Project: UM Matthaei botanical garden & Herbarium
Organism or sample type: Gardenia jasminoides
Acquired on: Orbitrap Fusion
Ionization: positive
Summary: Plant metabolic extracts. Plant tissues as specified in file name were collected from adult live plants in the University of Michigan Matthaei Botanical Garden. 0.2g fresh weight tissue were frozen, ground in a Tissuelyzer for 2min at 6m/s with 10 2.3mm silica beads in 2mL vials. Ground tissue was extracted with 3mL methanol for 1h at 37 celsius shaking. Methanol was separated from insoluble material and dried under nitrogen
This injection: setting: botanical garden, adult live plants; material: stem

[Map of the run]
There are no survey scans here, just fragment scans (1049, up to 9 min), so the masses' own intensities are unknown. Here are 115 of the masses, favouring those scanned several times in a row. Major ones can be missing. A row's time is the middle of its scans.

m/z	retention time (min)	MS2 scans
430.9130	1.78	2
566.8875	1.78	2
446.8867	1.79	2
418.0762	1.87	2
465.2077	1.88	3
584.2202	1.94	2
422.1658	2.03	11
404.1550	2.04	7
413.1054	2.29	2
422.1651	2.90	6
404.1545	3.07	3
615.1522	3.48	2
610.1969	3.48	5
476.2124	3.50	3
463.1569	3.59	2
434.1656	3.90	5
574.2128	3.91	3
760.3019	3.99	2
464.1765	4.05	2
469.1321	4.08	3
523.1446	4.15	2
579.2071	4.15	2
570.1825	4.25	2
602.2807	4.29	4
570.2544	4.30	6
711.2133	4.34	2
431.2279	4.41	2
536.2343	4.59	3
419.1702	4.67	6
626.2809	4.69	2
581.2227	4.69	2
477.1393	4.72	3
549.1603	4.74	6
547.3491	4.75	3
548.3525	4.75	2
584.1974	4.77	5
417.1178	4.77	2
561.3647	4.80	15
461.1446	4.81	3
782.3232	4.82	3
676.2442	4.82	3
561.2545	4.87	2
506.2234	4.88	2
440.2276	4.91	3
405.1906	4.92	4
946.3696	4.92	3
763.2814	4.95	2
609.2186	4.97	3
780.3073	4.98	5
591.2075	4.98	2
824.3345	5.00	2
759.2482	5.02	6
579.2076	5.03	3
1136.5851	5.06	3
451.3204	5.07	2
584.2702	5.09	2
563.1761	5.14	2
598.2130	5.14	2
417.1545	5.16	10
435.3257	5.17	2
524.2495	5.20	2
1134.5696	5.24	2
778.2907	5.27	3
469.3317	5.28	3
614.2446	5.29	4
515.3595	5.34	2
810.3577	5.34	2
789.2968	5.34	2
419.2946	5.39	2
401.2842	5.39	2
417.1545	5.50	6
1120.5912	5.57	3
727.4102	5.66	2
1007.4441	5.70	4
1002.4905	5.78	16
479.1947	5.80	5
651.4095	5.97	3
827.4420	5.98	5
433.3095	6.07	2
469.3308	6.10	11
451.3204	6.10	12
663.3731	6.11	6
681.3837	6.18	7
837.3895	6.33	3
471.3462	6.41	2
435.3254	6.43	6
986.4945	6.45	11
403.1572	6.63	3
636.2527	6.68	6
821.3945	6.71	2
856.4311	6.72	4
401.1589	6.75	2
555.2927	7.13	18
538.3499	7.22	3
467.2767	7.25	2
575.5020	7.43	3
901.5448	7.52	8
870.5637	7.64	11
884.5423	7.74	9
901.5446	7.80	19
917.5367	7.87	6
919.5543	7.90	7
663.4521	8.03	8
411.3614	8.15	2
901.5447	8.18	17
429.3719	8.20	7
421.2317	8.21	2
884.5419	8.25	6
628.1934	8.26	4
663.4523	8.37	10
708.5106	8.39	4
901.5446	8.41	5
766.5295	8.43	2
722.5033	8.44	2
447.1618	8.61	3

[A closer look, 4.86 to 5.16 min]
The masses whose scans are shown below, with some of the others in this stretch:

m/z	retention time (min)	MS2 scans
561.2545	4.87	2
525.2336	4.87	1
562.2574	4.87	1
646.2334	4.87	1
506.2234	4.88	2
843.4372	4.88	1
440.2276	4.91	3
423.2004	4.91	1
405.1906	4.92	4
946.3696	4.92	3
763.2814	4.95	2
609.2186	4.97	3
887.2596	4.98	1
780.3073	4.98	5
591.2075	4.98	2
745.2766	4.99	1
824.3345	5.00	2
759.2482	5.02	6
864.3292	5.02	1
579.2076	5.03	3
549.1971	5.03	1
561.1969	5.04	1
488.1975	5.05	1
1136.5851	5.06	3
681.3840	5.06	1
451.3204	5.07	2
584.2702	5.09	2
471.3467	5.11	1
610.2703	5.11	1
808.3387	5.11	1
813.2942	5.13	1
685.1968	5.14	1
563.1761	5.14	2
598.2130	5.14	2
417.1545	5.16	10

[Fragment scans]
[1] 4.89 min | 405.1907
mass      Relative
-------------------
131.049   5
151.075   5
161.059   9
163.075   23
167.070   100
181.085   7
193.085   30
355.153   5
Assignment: The ion is C22H29O7+. (p = 1.00).
Peak assignments:
131.049 = C9H7O+
151.075 = C9H11O2+
161.059 = C10H9O2+
163.075 = C10H11O2+
167.070 = C9H11O3+
181.085 = C10H13O3+
193.085 = C11H13O3+
355.153 = C21H23O5+

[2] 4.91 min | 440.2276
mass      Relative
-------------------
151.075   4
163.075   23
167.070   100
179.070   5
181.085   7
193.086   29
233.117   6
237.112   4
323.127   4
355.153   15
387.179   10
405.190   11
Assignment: [M+NH4]+ of C22H30O8; best candidate, uncertain: 5,5'-Dimethoxysecoisolariciresinol, COc1cc(CC(CO)C(CO)Cc2cc(OC)c(O)c(OC)c2)cc(OC)c1O. (p = 0.54). Likely class: Dibenzylbutane lignans.
Structure candidates for C22H30O8 [M+NH4]+, most likely first:
0.54 5,5'-Dimethoxysecoisolariciresinol, COc1cc(CC(CO)C(CO)Cc2cc(OC)c(O)c(OC)c2)cc(OC)c1O
0.46 none of these
Peak assignments:
151.075 = C9H11O2+
163.075 = C10H11O2+
167.070 = C9H11O3+
179.070 = C10H11O3+
181.085 = C10H13O3+
193.086 = C11H13O3+
233.117 = C14H17O3+
237.112 = C13H17O4+
323.127 = C20H19O4+
355.153 = C21H23O5+
387.179 = C22H27O6+
405.190 = C22H29O7+

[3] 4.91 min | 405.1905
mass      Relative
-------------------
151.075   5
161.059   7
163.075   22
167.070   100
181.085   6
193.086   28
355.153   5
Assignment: Elutes with scan 2, and together they fit one molecule, C22H30O8, as [M+NH4]+ there and [M+H-H2O]+ here. The ion is then C22H29O7+.
Peak assignments:
151.075 = C9H11O2+
161.059 = C10H9O2+
163.075 = C10H11O2+
167.070 = C9H11O3+
181.085 = C10H13O3+
193.086 = C11H13O3+
355.153 = C21H23O5+

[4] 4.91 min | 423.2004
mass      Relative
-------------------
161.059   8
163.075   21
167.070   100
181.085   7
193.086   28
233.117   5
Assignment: Elutes with scan 2, and the two masses fit one molecule, C22H30O8, as [M+NH4]+ there and [M+H]+ here. [M+H]+ of C22H30O8; best candidate, uncertain: 5,5'-Dimethoxysecoisolariciresinol, COc1cc(CC(CO)C(CO)Cc2cc(OC)c(O)c(OC)c2)cc(OC)c1O. (p = 0.56). Likely class: Dibenzylbutane lignans.
Structure candidates for C22H30O8 [M+H]+, most likely first:
0.56 5,5'-Dimethoxysecoisolariciresinol, COc1cc(CC(CO)C(CO)Cc2cc(OC)c(O)c(OC)c2)cc(OC)c1O
0.04 COc1cc(CC(O)C(O)CC(O)CCc2cc(OC)c(O)c(OC)c2)ccc1O
0.40 none of these
Peak assignments:
161.059 = C10H9O2+
163.075 = C10H11O2+
167.070 = C9H11O3+
181.085 = C10H13O3+
193.086 = C11H13O3+
233.117 = C14H17O3+

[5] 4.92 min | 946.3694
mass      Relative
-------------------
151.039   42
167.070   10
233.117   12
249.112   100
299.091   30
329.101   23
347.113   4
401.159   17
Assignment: Best ion formula, uncertain: C44H61NNaO20+. This ion alone may not settle the call. (p = 0.80).
Peak assignments:
151.039 = C8H7O3+
167.070 = C9H11O3+
233.117 = C14H17O3+
249.112 = C14H17O4+
299.091 = C17H15O5+
329.101 = C18H17O6+
347.113 = C18H19O7+

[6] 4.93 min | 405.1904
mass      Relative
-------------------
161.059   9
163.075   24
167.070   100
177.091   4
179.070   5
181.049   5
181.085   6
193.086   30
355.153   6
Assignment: Elutes with scan 2, and together they fit one molecule, C22H30O8, as [M+NH4]+ there and [M+H-H2O]+ here. That would make the ion C22H29O7+.
Peak assignments:
161.059 = C10H9O2+
163.075 = C10H11O2+
167.070 = C9H11O3+
177.091 = C11H13O2+
179.070 = C10H11O3+
181.049 = C9H9O4+
181.085 = C10H13O3+
193.086 = C11H13O3+
355.153 = C21H23O5+

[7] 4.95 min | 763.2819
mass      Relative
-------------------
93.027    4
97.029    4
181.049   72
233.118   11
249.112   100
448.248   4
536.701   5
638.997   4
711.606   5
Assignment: C37H47O17+; most likely C37H46O17 as [M+H]+. No structure assigned. (p = 0.83). Likely class: Lignan glycosides.
Structure candidates for C37H46O17 [M+H]+, most likely first:
0.13 COc1cc(C(=O)OCC2OC(OCC3C(CO)Cc4cc(OC)c(O)c(OC)c4C3c3cc(OC)c(O)c(OC)c3)C(O)C(O)C2O)cc(OC)c1O
0.06 COc1cc(C(=O)OCC2Cc3cc(OC)c(O)c(OC)c3C(c3cc(OC)c(O)c(OC)c3)C2COC2OC(CO)C(O)C(O)C2O)cc(OC)c1O
0.81 none of these
Peak assignments:
97.029 = C5H5O2+
181.049 = C9H9O4+
249.112 = C14H17O4+

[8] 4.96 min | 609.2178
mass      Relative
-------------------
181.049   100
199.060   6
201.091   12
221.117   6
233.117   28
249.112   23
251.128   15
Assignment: Best ion formula, uncertain: C29H37O14+. This ion alone may not settle the call. (p = 0.78).
Peak assignments:
181.049 = C9H9O4+
199.060 = C9H11O5+
201.091 = C13H13O2+
221.117 = C13H17O3+
233.117 = C14H17O3+
249.112 = C14H17O4+
251.128 = C14H19O4+

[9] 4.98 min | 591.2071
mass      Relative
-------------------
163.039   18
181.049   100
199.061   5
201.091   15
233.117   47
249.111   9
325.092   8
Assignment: Formula only (level 4): ion C29H35O13+; adduct uncertain.
Peak assignments:
163.039 = C9H7O3+
181.049 = C9H9O4+
199.061 = C9H11O5+
201.091 = C13H13O2+
233.117 = C14H17O3+
249.111 = C14H17O4+
325.092 = C15H17O8+

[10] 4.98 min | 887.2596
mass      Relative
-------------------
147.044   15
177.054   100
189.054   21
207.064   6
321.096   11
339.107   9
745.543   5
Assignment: C42H47O21+; most likely C42H46O21 as [M+H]+. No structure assigned. This scan alone may not settle the call. (p = 0.83).
Peak assignments:
147.044 = C9H7O2+
177.054 = C10H9O3+
189.054 = C11H9O3+
207.064 = C11H11O4+
321.096 = C16H17O7+
339.107 = C16H19O8+

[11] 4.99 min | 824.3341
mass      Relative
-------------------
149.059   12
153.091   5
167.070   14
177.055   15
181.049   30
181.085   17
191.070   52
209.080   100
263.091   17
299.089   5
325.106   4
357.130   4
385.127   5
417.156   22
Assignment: The ion is C39H54NO18+. (p = 0.98). Likely class: Lignan glycosides.
Peak assignments:
149.059 = C9H9O2+
153.091 = C9H13O2+
167.070 = C9H11O3+
177.055 = C10H9O3+
181.049 = C9H9O4+
181.085 = C10H13O3+
191.070 = C11H11O3+
209.080 = C11H13O4+
263.091 = C14H15O5+
299.089 = C17H15O5+
325.106 = C19H17O5+
385.127 = C21H21O7+

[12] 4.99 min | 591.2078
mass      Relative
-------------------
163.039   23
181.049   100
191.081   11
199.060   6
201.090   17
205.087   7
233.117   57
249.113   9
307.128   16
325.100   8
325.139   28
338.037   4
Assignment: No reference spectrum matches. No formula scored well.

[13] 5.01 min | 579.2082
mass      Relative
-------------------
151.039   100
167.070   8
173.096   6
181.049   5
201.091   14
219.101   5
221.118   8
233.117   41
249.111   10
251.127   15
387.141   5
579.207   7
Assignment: The ion is C28H35O13+. (p = 0.94).
Peak assignments:
151.039 = C8H7O3+
167.070 = C9H11O3+
173.096 = C12H13O+
181.049 = C9H9O4+
201.091 = C13H13O2+
219.101 = C13H15O3+
221.118 = C13H17O3+
233.117 = C14H17O3+
249.111 = C14H17O4+
251.127 = C14H19O4+
387.141 = C21H23O7+
579.207 = C28H35O13+ precursor

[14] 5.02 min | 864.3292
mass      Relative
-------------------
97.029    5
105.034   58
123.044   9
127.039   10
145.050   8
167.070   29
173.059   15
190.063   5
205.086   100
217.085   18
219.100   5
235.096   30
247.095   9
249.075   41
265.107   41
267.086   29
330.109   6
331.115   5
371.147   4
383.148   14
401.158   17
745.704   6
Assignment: C41H54NO19+; most likely C41H50O19 as [M+NH4]+. No structure assigned. (p = 0.82).
Peak assignments:
97.029 = C5H5O2+
105.034 = C7H5O+
123.044 = C7H7O2+
127.039 = C6H7O3+
145.050 = C6H9O4+
167.070 = C9H11O3+
173.059 = C11H9O2+
205.086 = C12H13O3+
217.085 = C13H13O3+
219.100 = C13H15O3+
235.096 = C13H15O4+
247.095 = C14H15O4+
249.075 = C13H13O5+
265.107 = C14H17O5+
267.086 = C13H15O6+
371.147 = C21H23O6+
383.148 = C22H23O6+
401.158 = C22H25O7+

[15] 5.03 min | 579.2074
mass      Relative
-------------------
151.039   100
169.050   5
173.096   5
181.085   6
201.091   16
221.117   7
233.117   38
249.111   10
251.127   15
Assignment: The ion is C28H35O13+. (p = 0.94).
Peak assignments:
151.039 = C8H7O3+
169.050 = C8H9O4+
173.096 = C12H13O+
181.085 = C10H13O3+
201.091 = C13H13O2+
221.117 = C13H17O3+
233.117 = C14H17O3+
249.111 = C14H17O4+
251.127 = C14H19O4+

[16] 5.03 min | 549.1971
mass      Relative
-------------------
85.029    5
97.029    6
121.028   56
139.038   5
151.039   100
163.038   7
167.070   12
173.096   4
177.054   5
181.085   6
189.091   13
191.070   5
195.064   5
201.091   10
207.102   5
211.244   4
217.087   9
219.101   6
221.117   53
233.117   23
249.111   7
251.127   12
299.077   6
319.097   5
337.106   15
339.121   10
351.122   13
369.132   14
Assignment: Best ion formula, uncertain: C27H33O12+. (p = 0.59).
Peak assignments:
85.029 = C4H5O2+
97.029 = C5H5O2+
121.028 = C7H5O2+
139.038 = C7H7O3+
151.039 = C8H7O3+
163.038 = C9H7O3+
167.070 = C9H11O3+
173.096 = C12H13O+
177.054 = C10H9O3+
181.085 = C10H13O3+
189.091 = C12H13O2+
191.070 = C11H11O3+
195.064 = C10H11O4+
201.091 = C13H13O2+
207.102 = C12H15O3+
217.087 = C13H13O3+
219.101 = C13H15O3+
221.117 = C13H17O3+
233.117 = C14H17O3+
249.111 = C14H17O4+
251.127 = C14H19O4+
299.077 = C13H15O8+
337.106 = C20H17O5+
339.121 = C20H19O5+
351.122 = C21H19O5+
369.132 = C21H21O6+

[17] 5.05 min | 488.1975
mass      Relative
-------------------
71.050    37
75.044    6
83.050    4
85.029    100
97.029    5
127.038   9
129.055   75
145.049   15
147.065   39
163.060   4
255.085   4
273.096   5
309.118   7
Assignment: C18H34NO14+; most likely C18H30O14 as [M+NH4]+. No structure assigned. (p = 0.92).
Peak assignments:
71.050 = C4H7O+
75.044 = C3H7O2+
83.050 = C5H7O+
85.029 = C4H5O2+
97.029 = C5H5O2+
127.038 = C6H7O3+
129.055 = C6H9O3+
145.049 = C6H9O4+
147.065 = C6H11O4+
163.060 = C6H11O5+
255.085 = C12H15O6+
309.118 = C12H21O9+

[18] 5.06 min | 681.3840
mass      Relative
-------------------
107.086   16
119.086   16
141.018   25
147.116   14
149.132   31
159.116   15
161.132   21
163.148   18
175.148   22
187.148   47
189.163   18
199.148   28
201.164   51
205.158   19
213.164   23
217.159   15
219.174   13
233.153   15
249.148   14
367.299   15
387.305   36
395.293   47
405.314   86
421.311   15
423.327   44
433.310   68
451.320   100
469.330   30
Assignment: C36H57O12+; most likely C36H56O12 as [M+H]+. No structure assigned. (p = 0.97).
Peak assignments:
107.086 = C8H11+
119.086 = C9H11+
141.018 = C6H5O4+
147.116 = C11H15+
149.132 = C11H17+
159.116 = C12H15+
161.132 = C12H17+
163.148 = C12H19+
175.148 = C13H19+
187.148 = C14H19+
189.163 = C14H21+
199.148 = C15H19+
201.164 = C15H21+
205.158 = C14H21O+
213.164 = C16H21+
217.159 = C15H21O+
219.174 = C15H23O+
233.153 = C15H21O2+
249.148 = C15H21O3+
367.299 = C26H39O+
395.293 = C27H39O2+
405.314 = C29H41O+
421.311 = C29H41O2+
423.327 = C29H43O2+
451.320 = C30H43O3+
469.330 = C30H45O4+

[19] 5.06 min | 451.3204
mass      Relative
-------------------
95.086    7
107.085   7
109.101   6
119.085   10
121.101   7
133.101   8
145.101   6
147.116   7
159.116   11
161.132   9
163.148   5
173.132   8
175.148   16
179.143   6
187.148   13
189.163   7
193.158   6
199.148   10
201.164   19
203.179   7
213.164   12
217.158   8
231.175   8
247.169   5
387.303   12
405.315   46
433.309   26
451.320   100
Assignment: The ion is C30H43O3+. (p = 1.00). Likely class: Prenol lipids.
Peak assignments:
95.086 = C7H11+
107.085 = C8H11+
109.101 = C8H13+
119.085 = C9H11+
121.101 = C9H13+
133.101 = C10H13+
145.101 = C11H13+
147.116 = C11H15+
159.116 = C12H15+
161.132 = C12H17+
163.148 = C12H19+
173.132 = C13H17+
175.148 = C13H19+
179.143 = C12H19O+
187.148 = C14H19+
189.163 = C14H21+
193.158 = C13H21O+
199.148 = C15H19+
201.164 = C15H21+
203.179 = C15H23+
213.164 = C16H21+
217.158 = C15H21O+
231.175 = C16H23O+
247.169 = C16H23O2+
387.303 = C29H39+
405.315 = C29H41O+
433.309 = C30H41O2+
451.320 = C30H43O3+ precursor

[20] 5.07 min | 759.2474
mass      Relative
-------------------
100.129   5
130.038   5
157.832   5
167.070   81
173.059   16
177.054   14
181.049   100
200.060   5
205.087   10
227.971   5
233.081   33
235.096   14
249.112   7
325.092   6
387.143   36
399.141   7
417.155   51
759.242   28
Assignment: Best ion formula, uncertain: C37H43O17+. (p = 0.78).
Peak assignments:
167.070 = C9H11O3+
173.059 = C11H9O2+
177.054 = C10H9O3+
181.049 = C9H9O4+
205.087 = C12H13O3+
233.081 = C13H13O4+
235.096 = C13H15O4+
249.112 = C14H17O4+
325.092 = C15H17O8+
387.143 = C21H23O7+
417.155 = C22H25O8+
759.242 = C37H43O17+ precursor

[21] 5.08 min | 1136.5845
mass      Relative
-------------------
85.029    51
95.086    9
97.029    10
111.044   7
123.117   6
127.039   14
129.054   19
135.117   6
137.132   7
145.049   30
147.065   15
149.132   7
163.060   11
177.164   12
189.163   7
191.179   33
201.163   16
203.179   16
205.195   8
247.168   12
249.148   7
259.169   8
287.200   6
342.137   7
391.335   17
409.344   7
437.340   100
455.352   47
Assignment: [M+NH4]+ of C54H86O24; a weak lead is Lablaboside B, CC1OC(OC2C(OC3C(OC4CCC5(C)C(CCC6(C)C5CC=C5C7CC(C)(C)CCC7(C(=O)OC7OC(CO)C(O)C(O)C7O)CCC56C)C4(C)CO)OC(C(=O)O)C(O)C3O)OC(CO)C(O)C2O)C(O)C(O)C1O or something close to it. (p = 0.52).
Peak assignments:
85.029 = C4H5O2+
95.086 = C7H11+
97.029 = C5H5O2+
111.044 = C6H7O2+
123.117 = C9H15+
127.039 = C6H7O3+
129.054 = C6H9O3+
135.117 = C10H15+
137.132 = C10H17+
145.049 = C6H9O4+
147.065 = C6H11O4+
149.132 = C11H17+
163.060 = C6H11O5+
177.164 = C13H21+
189.163 = C14H21+
191.179 = C14H23+
201.163 = C15H21+
203.179 = C15H23+
205.195 = C15H25+
247.168 = C16H23O2+
249.148 = C15H21O3+
259.169 = C17H23O2+
287.200 = C19H27O2+
391.335 = C29H43+
409.344 = C29H45O+
437.340 = C30H45O2+
455.352 = C30H47O3+

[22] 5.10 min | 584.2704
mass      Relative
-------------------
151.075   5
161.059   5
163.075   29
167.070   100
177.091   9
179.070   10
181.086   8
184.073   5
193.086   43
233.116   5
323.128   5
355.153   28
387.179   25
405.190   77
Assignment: C28H42NO12+; most likely C28H38O12 as [M+NH4]+. No structure assigned. (p = 0.99).
Peak assignments:
151.075 = C9H11O2+
161.059 = C10H9O2+
163.075 = C10H11O2+
167.070 = C9H11O3+
177.091 = C11H13O2+
179.070 = C10H11O3+
181.086 = C10H13O3+
193.086 = C11H13O3+
233.116 = C14H17O3+
387.179 = C22H27O6+
405.190 = C22H29O7+

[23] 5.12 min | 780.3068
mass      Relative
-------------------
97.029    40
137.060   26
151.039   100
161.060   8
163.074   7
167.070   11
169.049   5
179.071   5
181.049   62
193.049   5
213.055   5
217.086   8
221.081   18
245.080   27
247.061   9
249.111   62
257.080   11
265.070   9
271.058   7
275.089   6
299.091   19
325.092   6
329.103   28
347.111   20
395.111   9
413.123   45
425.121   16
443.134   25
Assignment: Comes out with scan 7, and the two masses fit one molecule, C37H46O17, as [M+H]+ there and [M+NH4]+ here. So this ion is probably C37H50NO17+.
Peak assignments:
97.029 = C5H5O2+
137.060 = C8H9O2+
151.039 = C8H7O3+
161.060 = C10H9O2+
167.070 = C9H11O3+
169.049 = C8H9O4+
179.071 = C10H11O3+
181.049 = C9H9O4+
193.049 = C10H9O4+
213.055 = C13H9O3+
217.086 = C13H13O3+
221.081 = C12H13O4+
245.080 = C14H13O4+
247.061 = C13H11O5+
249.111 = C14H17O4+
257.080 = C15H13O4+
265.070 = C13H13O6+
271.058 = C15H11O5+
299.091 = C17H15O5+
325.092 = C15H17O8+
347.111 = C18H19O7+
395.111 = C22H19O7+
413.123 = C22H21O8+
425.121 = C23H21O8+
443.134 = C23H23O9+

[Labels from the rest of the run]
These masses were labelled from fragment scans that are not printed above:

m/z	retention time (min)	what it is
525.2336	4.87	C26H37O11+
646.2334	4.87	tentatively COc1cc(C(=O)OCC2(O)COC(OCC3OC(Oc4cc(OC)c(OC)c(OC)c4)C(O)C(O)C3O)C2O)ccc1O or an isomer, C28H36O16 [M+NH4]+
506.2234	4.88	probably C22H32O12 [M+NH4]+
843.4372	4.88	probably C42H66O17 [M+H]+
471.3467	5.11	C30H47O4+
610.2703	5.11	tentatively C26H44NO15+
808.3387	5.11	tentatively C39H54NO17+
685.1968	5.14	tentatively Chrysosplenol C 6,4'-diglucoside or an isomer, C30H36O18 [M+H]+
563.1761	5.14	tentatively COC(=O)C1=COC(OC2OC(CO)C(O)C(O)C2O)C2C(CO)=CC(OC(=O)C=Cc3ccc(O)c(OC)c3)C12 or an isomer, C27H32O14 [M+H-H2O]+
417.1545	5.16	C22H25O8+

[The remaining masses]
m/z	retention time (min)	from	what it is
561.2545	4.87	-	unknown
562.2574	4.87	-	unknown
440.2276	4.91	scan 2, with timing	probably [M+NH4]+ of the molecule that gives 423.2004 (tentatively 5,5'-Dimethoxysecoisolariciresinol)
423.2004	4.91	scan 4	tentatively 5,5'-Dimethoxysecoisolariciresinol, C22H30O8 [M+H]+
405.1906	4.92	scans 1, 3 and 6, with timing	probably [M+H-H2O]+ of the molecule that gives 423.2004 (tentatively 5,5'-Dimethoxysecoisolariciresinol)
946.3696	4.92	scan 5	tentatively C44H61NNaO20+
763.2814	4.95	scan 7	probably C37H46O17 [M+H]+
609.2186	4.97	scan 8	tentatively C29H37O14+
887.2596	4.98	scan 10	probably C42H46O21 [M+H]+
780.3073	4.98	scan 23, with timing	probably [M+NH4]+ of the molecule that gives 763.2814 (C37H46O17)
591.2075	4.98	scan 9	C29H35O13+
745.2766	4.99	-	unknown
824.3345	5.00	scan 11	C39H54NO18+
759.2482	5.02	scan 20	tentatively C37H43O17+
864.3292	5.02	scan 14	probably C41H50O19 [M+NH4]+
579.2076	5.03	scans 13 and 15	C28H35O13+
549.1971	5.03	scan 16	tentatively C27H33O12+
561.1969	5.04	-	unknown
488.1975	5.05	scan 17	probably C18H30O14 [M+NH4]+
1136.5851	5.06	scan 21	tentatively Lablaboside B or an isomer, C54H86O24 [M+NH4]+
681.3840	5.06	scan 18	probably C36H56O12 [M+H]+
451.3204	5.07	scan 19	C30H43O3+
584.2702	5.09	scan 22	probably C28H38O12 [M+NH4]+
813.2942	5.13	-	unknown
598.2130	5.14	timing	probably [M+NH4]+ of the molecule that gives 563.1761 (C27H32O14)

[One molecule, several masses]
- At 4.91 min, 3 masses probably come from one molecule, tentatively 5,5'-Dimethoxysecoisolariciresinol (C22H30O8): 423.2004 [M+H]+, 440.2276 [M+NH4]+ and 405.1906 [M+H-H2O]+.
- At 4.95 min, 2 masses probably come from one molecule, C37H46O17: 763.2814 [M+H]+ and 780.3073 [M+NH4]+.
- At 5.14 min, 2 masses probably come from one molecule, tentatively COC(=O)C1=COC(OC2OC(CO)C(O)C(O)C2O)C2C(CO)=CC(OC(=O)C=Cc3ccc(O)c(OC)c3)C12 or an isomer (C27H32O14): 563.1761 [M+H-H2O]+ and 598.2130 [M+NH4]+.